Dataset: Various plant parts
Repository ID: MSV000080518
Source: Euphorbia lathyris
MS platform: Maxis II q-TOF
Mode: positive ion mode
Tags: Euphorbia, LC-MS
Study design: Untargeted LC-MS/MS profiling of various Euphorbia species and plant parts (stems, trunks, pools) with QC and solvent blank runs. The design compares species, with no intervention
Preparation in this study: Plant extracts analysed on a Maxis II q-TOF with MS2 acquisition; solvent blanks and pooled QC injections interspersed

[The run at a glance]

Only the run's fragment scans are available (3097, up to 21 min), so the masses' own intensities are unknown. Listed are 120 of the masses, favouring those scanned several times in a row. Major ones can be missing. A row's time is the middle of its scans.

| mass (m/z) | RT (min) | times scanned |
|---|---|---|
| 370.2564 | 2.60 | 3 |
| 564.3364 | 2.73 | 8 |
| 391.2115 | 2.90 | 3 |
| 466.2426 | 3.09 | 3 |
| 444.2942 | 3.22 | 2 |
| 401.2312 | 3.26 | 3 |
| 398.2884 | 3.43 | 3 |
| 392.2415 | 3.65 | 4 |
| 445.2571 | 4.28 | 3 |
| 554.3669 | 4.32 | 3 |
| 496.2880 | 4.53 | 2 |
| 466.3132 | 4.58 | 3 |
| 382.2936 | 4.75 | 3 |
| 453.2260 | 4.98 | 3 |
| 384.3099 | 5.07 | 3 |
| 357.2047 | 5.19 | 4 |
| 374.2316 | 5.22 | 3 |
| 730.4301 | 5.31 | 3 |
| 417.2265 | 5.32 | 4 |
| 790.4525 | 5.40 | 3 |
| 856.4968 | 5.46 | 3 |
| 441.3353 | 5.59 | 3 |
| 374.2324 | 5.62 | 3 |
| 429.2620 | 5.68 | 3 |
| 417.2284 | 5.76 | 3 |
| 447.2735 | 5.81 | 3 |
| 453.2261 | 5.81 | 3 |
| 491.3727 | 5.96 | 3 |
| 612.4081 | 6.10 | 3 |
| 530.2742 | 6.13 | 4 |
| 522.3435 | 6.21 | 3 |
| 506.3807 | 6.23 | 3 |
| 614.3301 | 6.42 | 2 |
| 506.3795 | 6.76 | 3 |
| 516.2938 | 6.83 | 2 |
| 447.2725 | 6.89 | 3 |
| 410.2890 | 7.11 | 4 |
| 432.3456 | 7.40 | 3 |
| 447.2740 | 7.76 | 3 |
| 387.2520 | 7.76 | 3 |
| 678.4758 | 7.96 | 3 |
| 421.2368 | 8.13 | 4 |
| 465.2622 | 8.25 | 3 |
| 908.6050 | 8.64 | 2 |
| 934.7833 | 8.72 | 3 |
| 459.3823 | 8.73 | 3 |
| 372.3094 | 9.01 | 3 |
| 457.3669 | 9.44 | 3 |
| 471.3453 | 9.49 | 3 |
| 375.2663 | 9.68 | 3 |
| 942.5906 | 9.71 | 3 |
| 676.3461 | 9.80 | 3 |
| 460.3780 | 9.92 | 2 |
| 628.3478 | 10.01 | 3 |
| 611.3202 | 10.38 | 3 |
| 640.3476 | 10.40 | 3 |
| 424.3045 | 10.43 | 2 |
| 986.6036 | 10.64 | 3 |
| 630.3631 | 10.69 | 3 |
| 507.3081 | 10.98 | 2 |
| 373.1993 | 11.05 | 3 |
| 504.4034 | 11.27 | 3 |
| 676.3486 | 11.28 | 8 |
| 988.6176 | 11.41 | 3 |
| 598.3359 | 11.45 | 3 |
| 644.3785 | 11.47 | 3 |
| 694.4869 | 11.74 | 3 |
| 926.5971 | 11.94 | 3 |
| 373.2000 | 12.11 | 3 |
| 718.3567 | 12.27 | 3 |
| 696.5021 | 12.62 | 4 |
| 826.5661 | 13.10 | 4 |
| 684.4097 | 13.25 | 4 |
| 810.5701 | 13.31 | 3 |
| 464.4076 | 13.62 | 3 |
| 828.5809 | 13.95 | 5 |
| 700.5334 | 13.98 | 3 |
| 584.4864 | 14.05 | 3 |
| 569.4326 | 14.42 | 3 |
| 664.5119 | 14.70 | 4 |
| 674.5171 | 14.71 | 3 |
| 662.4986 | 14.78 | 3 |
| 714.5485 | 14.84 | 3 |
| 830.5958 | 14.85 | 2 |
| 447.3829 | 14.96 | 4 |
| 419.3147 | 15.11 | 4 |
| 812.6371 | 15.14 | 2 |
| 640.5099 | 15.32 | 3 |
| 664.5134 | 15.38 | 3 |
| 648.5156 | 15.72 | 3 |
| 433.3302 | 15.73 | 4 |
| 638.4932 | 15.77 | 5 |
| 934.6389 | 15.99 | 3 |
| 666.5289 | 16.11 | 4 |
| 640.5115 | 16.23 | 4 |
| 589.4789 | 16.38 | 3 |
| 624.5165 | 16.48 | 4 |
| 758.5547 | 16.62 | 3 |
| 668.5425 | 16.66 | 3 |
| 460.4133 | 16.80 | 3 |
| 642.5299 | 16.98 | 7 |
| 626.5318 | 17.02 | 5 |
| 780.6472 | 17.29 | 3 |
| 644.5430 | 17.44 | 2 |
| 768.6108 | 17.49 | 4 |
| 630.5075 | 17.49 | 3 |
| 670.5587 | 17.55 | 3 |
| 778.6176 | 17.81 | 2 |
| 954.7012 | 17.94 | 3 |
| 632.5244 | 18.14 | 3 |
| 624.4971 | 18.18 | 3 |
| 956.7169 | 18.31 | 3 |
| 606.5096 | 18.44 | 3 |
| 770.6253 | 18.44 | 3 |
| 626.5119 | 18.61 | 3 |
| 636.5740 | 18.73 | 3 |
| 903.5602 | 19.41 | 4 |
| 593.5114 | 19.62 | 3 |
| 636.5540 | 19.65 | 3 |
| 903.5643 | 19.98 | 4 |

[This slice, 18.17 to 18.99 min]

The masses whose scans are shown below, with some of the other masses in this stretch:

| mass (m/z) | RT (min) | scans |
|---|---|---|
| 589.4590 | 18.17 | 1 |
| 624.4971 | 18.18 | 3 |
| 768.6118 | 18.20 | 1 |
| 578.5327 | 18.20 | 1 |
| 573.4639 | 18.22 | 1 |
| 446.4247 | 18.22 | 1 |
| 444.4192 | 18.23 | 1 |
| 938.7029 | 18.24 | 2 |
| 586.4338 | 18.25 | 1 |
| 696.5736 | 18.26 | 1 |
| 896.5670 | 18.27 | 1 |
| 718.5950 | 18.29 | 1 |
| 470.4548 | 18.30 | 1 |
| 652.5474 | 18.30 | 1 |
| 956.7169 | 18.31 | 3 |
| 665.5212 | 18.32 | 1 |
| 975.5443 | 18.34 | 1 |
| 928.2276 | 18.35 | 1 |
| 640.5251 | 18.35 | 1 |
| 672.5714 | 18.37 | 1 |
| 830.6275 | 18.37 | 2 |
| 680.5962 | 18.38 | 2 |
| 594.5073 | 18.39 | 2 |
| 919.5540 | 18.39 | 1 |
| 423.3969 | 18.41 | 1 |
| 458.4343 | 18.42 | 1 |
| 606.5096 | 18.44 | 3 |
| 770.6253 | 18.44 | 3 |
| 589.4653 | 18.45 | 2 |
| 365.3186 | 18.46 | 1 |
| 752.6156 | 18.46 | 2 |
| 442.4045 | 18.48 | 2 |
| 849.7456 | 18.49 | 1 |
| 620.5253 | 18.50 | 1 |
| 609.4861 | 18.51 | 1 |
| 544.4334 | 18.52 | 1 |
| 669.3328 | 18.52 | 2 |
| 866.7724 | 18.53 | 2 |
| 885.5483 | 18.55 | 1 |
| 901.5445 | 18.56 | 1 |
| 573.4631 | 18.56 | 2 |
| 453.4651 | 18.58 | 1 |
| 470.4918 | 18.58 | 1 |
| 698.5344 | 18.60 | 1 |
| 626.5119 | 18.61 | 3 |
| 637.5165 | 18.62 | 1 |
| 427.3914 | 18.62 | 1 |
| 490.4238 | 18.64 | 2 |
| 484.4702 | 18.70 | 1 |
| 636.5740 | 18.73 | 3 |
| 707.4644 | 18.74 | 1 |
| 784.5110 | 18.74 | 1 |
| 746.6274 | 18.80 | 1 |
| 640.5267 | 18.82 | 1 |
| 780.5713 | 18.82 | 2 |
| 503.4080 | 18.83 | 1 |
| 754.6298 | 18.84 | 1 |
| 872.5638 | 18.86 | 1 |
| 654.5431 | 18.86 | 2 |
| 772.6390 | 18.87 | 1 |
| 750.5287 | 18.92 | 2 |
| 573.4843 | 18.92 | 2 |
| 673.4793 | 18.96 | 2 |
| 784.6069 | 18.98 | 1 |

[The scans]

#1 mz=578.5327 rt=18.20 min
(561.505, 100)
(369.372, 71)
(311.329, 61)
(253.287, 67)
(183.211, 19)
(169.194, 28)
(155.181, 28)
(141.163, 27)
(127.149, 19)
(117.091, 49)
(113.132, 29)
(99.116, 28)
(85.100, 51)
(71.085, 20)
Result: C33H72NO6+; most likely C33H68O6 as [M+NH4]+. No structure assigned. Estimated probability 0.92. Likely class: Organooxygen compounds.
Annotated peaks: 71.085 = C5H11+; 85.100 = C6H13+; 99.116 = C7H15+; 113.132 = C8H17+; 117.091 = C6H13O2+; 141.163 = C10H21+; 169.194 = C12H25+; 253.287 = C18H37+; 311.329 = C21H43O+; 561.505 = C33H69O6+ (loss of NH3)
Candidates for C33H68O6 [M+NH4]+, with the chance of each: CCCCCCCCCCCCCCCCCCOCC(C)OCC(C)OCC(C)OCC(C)OCC(C)O (10%); none of these (90%)

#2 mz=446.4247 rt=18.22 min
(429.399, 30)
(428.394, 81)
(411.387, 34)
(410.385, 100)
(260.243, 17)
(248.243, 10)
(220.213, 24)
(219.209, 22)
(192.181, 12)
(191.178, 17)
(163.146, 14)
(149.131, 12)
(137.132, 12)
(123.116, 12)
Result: Best ion formula, uncertain: C30H54NO+. What was isolated is the M+2 isotope of that ion.

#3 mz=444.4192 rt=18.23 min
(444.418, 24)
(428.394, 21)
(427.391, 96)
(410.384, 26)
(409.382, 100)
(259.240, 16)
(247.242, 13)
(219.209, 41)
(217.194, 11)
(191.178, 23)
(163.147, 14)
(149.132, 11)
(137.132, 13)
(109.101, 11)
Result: C30H54NO+; most likely C30H50O as [M+NH4]+. No structure assigned. Estimated probability 0.74.
Annotated peaks: 109.101 = C8H13+; 137.132 = C10H17+; 163.147 = C12H19+; 191.178 = C14H23+; 217.194 = C16H25+; 219.209 = C16H27+; 247.242 = C18H31+ (loss of C12H23NO); 259.240 = C19H31+ (loss of C11H23NO); 409.382 = C30H49+ (loss of H2O + NH3); 427.391 = C30H51O+ (loss of NH3); 444.418 = C30H54NO+ (precursor)
Candidates for C30H50O [M+NH4]+, with the chance of each: beta-amyrin, CC1(C)CCC2(C)CCC3(C)C(=CCC4C5(C)CCC(O)C(C)(C)C5CCC43C)C2C1 (22%); CC(C)C1=C2CCC3(C)C(CCC4C5(C)CCC(O)C(C)(C)C5CCC43C)C2(C)CC1 (4%); none of these (74%)

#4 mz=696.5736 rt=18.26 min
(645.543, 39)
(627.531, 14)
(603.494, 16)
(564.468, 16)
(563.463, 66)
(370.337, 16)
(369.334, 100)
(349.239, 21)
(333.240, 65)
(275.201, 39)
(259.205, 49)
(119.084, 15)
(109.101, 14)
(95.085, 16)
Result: Composition C41H78NO7+; not identified further. Estimated probability 0.98.
Annotated peaks: 95.085 = C7H11+; 109.101 = C8H13+; 119.084 = C9H11+; 259.205 = C18H27O+; 275.201 = C18H27O2+; 333.240 = C21H33O3+; 349.239 = C24H31NO+•; 369.334 = C23H45O3+; 563.463 = C35H63O5+ (loss of C6H15NO2); 603.494 = C38H67O5+

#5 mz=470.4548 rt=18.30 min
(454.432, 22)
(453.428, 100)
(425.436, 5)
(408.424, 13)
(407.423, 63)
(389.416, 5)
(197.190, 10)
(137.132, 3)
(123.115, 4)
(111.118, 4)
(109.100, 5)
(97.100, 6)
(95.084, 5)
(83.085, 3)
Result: C29H60NO3+; most likely C29H56O3 as [M+NH4]+. No structure assigned. Estimated probability 0.99. Likely class: Fatty Acyls.
Annotated peaks: 95.084 = C7H11+; 97.100 = C7H13+; 109.100 = C8H13+; 407.423 = C28H55O+ (loss of CH5NO2); 453.428 = C29H57O3+ (loss of NH3)

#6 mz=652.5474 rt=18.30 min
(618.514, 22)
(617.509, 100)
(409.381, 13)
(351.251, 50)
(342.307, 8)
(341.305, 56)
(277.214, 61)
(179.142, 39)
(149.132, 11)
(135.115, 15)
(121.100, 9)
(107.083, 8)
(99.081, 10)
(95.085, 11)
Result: Composition C39H74NO6+; not identified further. Estimated probability 1.00. Likely class: Glycerolipids.
Annotated peaks: 95.085 = C7H11+; 179.142 = C12H19O+; 277.214 = C18H29O2+; 341.305 = C24H39N+•; 351.251 = C21H35O4+; 617.509 = C39H69O5+ (loss of H2O + NH3)

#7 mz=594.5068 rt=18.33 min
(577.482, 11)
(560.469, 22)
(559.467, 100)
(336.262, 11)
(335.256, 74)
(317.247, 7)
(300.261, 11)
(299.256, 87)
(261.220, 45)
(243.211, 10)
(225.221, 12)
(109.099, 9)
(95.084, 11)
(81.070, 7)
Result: Fragments are those of a diacylglycerol. Mass fits DG 15:0_18:3, C36H64O5, as [M+NH4]+.
Annotated peaks: 81.070 = C6H9+; 95.084 = C7H11+; 225.221 = C15H29O+; 243.211 = C18H27+; 261.220 = C18H29O+; 299.256 = C18H35O3+; 317.247 = C21H33O2+; 335.256 = C21H35O3+; 336.262 = C21H36O3+•; 559.467 = C36H63O4+ (loss of H2O + NH3); 577.482 = C36H65O5+ (loss of NH3)

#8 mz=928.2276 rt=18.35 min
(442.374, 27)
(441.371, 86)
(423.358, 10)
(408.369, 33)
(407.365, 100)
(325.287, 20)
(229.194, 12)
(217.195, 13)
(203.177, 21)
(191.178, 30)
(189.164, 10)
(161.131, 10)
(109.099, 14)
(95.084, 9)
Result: No annotation.

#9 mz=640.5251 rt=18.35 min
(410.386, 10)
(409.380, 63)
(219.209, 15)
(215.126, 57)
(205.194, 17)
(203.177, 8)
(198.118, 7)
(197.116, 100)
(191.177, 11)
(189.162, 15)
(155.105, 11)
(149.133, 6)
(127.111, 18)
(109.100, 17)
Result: C41H70NO4+; most likely C41H66O4 as [M+NH4]+. No structure assigned. Estimated probability 0.96. Likely class: Prenol lipids.
Annotated peaks: 109.100 = C8H13+; 127.111 = C8H15O+; 155.105 = C9H15O2+; 189.162 = C14H21+; 191.177 = C14H23+; 197.116 = C11H17O3+; 205.194 = C15H25+; 215.126 = C11H19O4+; 219.209 = C16H27+; 409.380 = C30H49+; 410.386 = C30H50+•

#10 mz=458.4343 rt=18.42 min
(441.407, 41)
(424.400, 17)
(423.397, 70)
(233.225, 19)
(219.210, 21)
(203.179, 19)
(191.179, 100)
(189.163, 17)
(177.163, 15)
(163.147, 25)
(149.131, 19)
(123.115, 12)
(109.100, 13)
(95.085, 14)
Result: Composition C31H56NO+; not identified further. Estimated probability 0.98.
Annotated peaks: 95.085 = C7H11+; 109.100 = C8H13+; 123.115 = C9H15+; 163.147 = C12H19+; 177.163 = C13H21+; 189.163 = C14H21+; 191.179 = C14H23+; 203.179 = C15H23+; 219.210 = C16H27+; 233.225 = C17H29+; 423.397 = C31H51+ (loss of H2O + NH3); 441.407 = C31H53O+ (loss of NH3)

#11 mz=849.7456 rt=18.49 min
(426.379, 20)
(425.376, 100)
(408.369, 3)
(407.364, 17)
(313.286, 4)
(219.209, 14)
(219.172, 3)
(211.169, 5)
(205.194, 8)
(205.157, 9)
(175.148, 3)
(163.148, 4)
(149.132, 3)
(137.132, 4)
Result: Composition C60H97O2+; not identified further. Estimated probability 0.96.
Annotated peaks: 137.132 = C10H17+; 205.157 = C14H21O+; 205.194 = C15H25+; 211.169 = C13H23O2+; 219.209 = C16H27+; 313.286 = C23H37+; 407.364 = C30H47+; 425.376 = C30H49O+

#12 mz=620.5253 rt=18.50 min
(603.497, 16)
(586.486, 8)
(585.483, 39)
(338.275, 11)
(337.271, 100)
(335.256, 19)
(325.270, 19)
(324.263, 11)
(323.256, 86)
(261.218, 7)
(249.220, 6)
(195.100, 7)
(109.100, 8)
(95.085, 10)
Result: Lipid: DG 17:2_18:2 (C38H66O5, [M+NH4]+).
Annotated peaks: 95.085 = C7H11+; 109.100 = C8H13+; 195.100 = C11H15O3+; 249.220 = C17H29O+; 323.256 = C20H35O3+; 325.270 = C20H37O3+; 335.256 = C21H35O3+; 337.271 = C21H37O3+; 585.483 = C38H65O4+ (loss of H2O + NH3); 603.497 = C38H67O5+ (loss of NH3)

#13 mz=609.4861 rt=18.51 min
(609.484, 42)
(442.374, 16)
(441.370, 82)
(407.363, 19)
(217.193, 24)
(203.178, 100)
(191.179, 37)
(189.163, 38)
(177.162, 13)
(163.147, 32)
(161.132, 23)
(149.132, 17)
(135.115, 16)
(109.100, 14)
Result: Composition C40H65O4+; not identified further. Estimated probability 1.00. Likely class: Prenol lipids.
Annotated peaks: 109.100 = C8H13+; 135.115 = C10H15+; 163.147 = C12H19+; 177.162 = C13H21+; 189.163 = C14H21+; 191.179 = C14H23+; 203.178 = C15H23+; 217.193 = C16H25+; 407.363 = C30H47+; 441.370 = C30H49O2+ (loss of C10H16O2); 609.484 = C40H65O4+ (precursor)

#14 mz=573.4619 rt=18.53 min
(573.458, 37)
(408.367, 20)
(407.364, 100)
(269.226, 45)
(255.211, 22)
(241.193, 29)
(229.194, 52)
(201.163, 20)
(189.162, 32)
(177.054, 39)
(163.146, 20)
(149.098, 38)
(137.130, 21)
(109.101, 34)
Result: Composition C40H61O2+; not identified further. Estimated probability 0.91.
Annotated peaks: 109.101 = C8H13+; 163.146 = C12H19+; 189.162 = C14H21+; 201.163 = C15H21+; 229.194 = C17H25+; 241.193 = C18H25+; 255.211 = C19H27+; 269.226 = C20H29+; 407.364 = C30H47+ (loss of C10H14O2); 573.458 = C40H61O2+ (precursor)

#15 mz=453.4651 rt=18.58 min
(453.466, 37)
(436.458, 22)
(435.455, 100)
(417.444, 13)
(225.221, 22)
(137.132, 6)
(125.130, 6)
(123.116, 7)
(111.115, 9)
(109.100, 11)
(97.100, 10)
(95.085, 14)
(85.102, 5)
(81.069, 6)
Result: Composition C30H61O2+; not identified further. Estimated probability 1.00. Likely class: Fatty Acyls.
Annotated peaks: 81.069 = C6H9+; 95.085 = C7H11+; 97.100 = C7H13+; 109.100 = C8H13+; 123.116 = C9H15+; 137.132 = C10H17+; 225.221 = C15H29O+; 417.444 = C30H57+ (loss of 2 H2O); 435.455 = C30H59O+ (loss of H2O); 453.466 = C30H61O2+ (precursor)

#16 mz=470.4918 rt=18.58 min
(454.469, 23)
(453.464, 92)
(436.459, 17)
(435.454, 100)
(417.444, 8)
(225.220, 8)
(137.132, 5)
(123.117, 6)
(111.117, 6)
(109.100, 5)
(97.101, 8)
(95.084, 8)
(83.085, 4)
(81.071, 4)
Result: C30H64NO2+; most likely C30H60O2 as [M+NH4]+. No structure assigned. Estimated probability 0.98. Likely class: Fatty Acyls.
Annotated peaks: 95.084 = C7H11+; 97.101 = C7H13+; 109.100 = C8H13+; 111.117 = C8H15+; 123.117 = C9H15+; 137.132 = C10H17+; 225.220 = C15H29O+; 417.444 = C30H57+ (loss of 2 H2O + NH3); 435.454 = C30H59O+ (loss of H2O + NH3); 453.464 = C30H61O2+ (loss of NH3)

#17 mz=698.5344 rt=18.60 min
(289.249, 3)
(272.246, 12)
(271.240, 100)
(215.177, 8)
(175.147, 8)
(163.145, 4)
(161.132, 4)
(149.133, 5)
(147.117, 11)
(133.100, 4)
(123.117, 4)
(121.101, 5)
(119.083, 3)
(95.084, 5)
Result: Best ion formula, uncertain: C43H72NO6+. Estimated probability 0.57.
Annotated peaks: 95.084 = C7H11+; 147.117 = C11H15+; 175.147 = C13H19+; 215.177 = C16H23+; 271.240 = C20H31+

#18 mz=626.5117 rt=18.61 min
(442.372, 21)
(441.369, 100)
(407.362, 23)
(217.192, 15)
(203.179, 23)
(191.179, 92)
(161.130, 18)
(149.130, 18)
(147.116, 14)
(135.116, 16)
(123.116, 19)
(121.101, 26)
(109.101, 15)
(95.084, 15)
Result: C40H68NO4+; most likely C40H64O4 as [M+NH4]+. No structure assigned. Estimated probability 0.88.
Annotated peaks: 95.084 = C7H11+; 109.101 = C8H13+; 123.116 = C9H15+; 135.116 = C10H15+; 147.116 = C11H15+; 191.179 = C14H23+; 203.179 = C15H23+; 441.369 = C30H49O2+ (loss of C10H19NO2)

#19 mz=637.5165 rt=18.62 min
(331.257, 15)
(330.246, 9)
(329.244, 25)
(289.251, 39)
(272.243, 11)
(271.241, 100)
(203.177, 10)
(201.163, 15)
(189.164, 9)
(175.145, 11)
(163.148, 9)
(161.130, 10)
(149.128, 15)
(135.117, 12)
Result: By mass alone: 163.148 C12H19+.

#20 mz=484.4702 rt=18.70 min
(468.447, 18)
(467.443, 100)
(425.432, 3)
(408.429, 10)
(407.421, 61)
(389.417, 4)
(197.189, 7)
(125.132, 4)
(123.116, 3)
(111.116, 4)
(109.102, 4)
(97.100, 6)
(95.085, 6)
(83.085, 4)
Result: Composition C30H62NO3+; not identified further. Estimated probability 1.00. Likely class: Fatty Acyls.
Annotated peaks: 83.085 = C6H11+; 95.085 = C7H11+; 97.100 = C7H13+; 197.189 = C13H25O+; 407.421 = C28H55O+ (loss of C2H7NO2); 467.443 = C30H59O3+ (loss of NH3)

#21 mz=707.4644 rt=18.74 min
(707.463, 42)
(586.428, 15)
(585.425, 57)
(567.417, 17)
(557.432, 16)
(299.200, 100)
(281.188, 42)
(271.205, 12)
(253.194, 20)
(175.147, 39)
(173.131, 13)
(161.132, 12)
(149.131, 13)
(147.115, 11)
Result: By mass alone: 173.131 C13H17+.

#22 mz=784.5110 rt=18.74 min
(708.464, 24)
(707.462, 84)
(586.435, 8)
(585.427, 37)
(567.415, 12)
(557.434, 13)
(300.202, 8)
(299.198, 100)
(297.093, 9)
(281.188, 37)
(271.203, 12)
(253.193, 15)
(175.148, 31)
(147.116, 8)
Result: By mass alone: 147.116 C11H15+.

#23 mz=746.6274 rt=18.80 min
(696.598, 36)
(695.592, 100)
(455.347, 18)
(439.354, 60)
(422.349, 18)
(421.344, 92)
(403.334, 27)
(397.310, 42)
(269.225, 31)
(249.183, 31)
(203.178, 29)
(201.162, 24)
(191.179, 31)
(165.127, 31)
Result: C46H84NO6+; most likely C46H80O6 as [M+NH4]+. No structure assigned.

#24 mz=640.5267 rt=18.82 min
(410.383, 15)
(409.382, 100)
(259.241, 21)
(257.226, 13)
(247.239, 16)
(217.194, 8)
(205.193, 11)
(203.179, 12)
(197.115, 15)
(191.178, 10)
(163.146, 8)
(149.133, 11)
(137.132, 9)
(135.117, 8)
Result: C41H70NO4+; most likely C41H66O4 as [M+NH4]+. No structure assigned. Estimated probability 0.93. Likely class: Prenol lipids.
Annotated peaks: 135.117 = C10H15+; 137.132 = C10H17+; 191.178 = C14H23+; 197.115 = C11H17O3+; 203.179 = C15H23+; 205.193 = C15H25+; 217.194 = C16H25+; 257.226 = C19H29+; 259.241 = C19H31+; 409.382 = C30H49+

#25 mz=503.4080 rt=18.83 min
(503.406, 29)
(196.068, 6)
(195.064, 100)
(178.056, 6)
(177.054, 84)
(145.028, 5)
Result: Composition C32H55O4+; not identified further. Estimated probability 0.96. Likely class: Cinnamic acids and derivatives.
Annotated peaks: 145.028 = C9H5O2+; 177.054 = C10H9O3+; 195.064 = C10H11O4+; 503.406 = C32H55O4+ (precursor)

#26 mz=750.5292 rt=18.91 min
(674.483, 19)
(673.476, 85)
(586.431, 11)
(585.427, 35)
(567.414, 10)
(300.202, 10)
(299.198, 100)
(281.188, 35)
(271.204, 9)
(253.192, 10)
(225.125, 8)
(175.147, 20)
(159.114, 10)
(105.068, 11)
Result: Unknown.

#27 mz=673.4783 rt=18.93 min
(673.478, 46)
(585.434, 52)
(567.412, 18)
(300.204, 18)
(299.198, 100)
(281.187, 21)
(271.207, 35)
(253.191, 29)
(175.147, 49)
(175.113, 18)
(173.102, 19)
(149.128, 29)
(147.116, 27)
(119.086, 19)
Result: By mass alone: 173.102 C6H13N4O2+, 147.116 C11H15+.

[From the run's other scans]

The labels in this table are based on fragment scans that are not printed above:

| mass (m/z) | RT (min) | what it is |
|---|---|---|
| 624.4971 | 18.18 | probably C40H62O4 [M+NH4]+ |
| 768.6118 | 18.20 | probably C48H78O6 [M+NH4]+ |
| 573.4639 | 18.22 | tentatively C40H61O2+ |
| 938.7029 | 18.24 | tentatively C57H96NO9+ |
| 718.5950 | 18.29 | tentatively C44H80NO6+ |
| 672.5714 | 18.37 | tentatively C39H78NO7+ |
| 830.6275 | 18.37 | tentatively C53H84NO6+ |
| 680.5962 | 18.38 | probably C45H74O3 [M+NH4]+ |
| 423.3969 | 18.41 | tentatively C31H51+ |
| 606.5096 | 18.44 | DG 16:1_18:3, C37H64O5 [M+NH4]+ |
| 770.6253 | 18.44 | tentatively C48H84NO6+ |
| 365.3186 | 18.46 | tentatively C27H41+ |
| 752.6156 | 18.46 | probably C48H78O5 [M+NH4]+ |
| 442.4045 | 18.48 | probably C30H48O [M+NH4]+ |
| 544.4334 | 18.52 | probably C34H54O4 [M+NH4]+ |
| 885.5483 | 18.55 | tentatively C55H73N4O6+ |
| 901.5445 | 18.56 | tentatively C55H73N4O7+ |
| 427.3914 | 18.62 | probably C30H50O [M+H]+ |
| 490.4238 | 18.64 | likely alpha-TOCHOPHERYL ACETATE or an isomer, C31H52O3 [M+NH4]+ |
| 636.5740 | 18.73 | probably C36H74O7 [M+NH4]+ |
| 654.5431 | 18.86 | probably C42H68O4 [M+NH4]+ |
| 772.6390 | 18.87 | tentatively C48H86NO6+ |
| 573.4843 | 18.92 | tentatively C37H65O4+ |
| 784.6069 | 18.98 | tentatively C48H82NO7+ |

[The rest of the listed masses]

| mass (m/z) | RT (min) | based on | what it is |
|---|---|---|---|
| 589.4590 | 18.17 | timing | probably [M+H-H2O]+ of the molecule that gives 624.4971 (C40H62O4) |
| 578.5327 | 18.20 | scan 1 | probably C33H68O6 [M+NH4]+ |
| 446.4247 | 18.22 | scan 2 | perhaps an isotope peak of C30H54NO+ |
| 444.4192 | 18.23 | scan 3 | probably C30H50O [M+NH4]+ |
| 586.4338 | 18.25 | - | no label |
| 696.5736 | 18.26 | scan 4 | C41H78NO7+ |
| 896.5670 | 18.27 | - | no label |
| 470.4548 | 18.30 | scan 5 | probably C29H56O3 [M+NH4]+ |
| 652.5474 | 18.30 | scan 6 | C39H74NO6+ |
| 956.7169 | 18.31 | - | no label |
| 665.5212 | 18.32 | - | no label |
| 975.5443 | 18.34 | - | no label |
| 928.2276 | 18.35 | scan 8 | no label |
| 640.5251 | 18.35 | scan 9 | probably C41H66O4 [M+NH4]+ |
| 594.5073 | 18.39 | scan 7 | DG 15:0_18:3, C36H64O5 [M+NH4]+ |
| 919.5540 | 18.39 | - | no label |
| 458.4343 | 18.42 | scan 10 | C31H56NO+ |
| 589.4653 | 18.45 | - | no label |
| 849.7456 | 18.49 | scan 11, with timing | probably [2M+H]+ of the molecule that gives 442.4045 (C30H48O) |
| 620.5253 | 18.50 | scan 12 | DG 17:2_18:2, C38H66O5 [M+NH4]+ |
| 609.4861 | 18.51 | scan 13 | C40H65O4+ |
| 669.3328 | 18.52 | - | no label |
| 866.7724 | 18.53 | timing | probably [2M+NH4]+ of the molecule that gives 442.4045 (C30H48O) |
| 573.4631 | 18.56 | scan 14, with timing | probably [M+H-2H2O]+ of the molecule that gives 626.5119 (C40H64O4) |
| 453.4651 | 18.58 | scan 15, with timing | probably [M+H]+ of the molecule that gives 470.4918 (C30H60O2) |
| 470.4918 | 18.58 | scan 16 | probably C30H60O2 [M+NH4]+ |
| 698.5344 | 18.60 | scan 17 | tentatively C43H72NO6+ |
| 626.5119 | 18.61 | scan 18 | probably C40H64O4 [M+NH4]+ |
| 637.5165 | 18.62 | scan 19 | no label |
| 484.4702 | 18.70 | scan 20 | C30H62NO3+ |
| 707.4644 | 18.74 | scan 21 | no label |
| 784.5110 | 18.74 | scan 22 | no label |
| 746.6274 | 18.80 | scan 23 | probably C46H80O6 [M+NH4]+ |
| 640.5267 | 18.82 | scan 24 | probably C41H66O4 [M+NH4]+ |
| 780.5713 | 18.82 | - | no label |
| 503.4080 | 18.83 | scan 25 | C32H55O4+ |
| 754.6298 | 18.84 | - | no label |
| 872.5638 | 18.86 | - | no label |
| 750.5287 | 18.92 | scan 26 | no label |
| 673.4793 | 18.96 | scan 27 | no label |

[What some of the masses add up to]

- At 18.18 min, 2 masses probably come from one molecule, C40H62O4: 624.4971 [M+NH4]+ and 589.4590 [M+H-H2O]+.
- At 18.48 min, 3 masses probably come from one molecule, C30H48O: 442.4045 [M+NH4]+, 849.7456 [2M+H]+ and 866.7724 [2M+NH4]+.
- At 18.58 min, 2 masses probably come from one molecule, C30H60O2: 470.4918 [M+NH4]+ and 453.4651 [M+H]+.
- At 18.61 min, 2 masses probably come from one molecule, C40H64O4: 626.5119 [M+NH4]+ and 573.4631 [M+H-2H2O]+.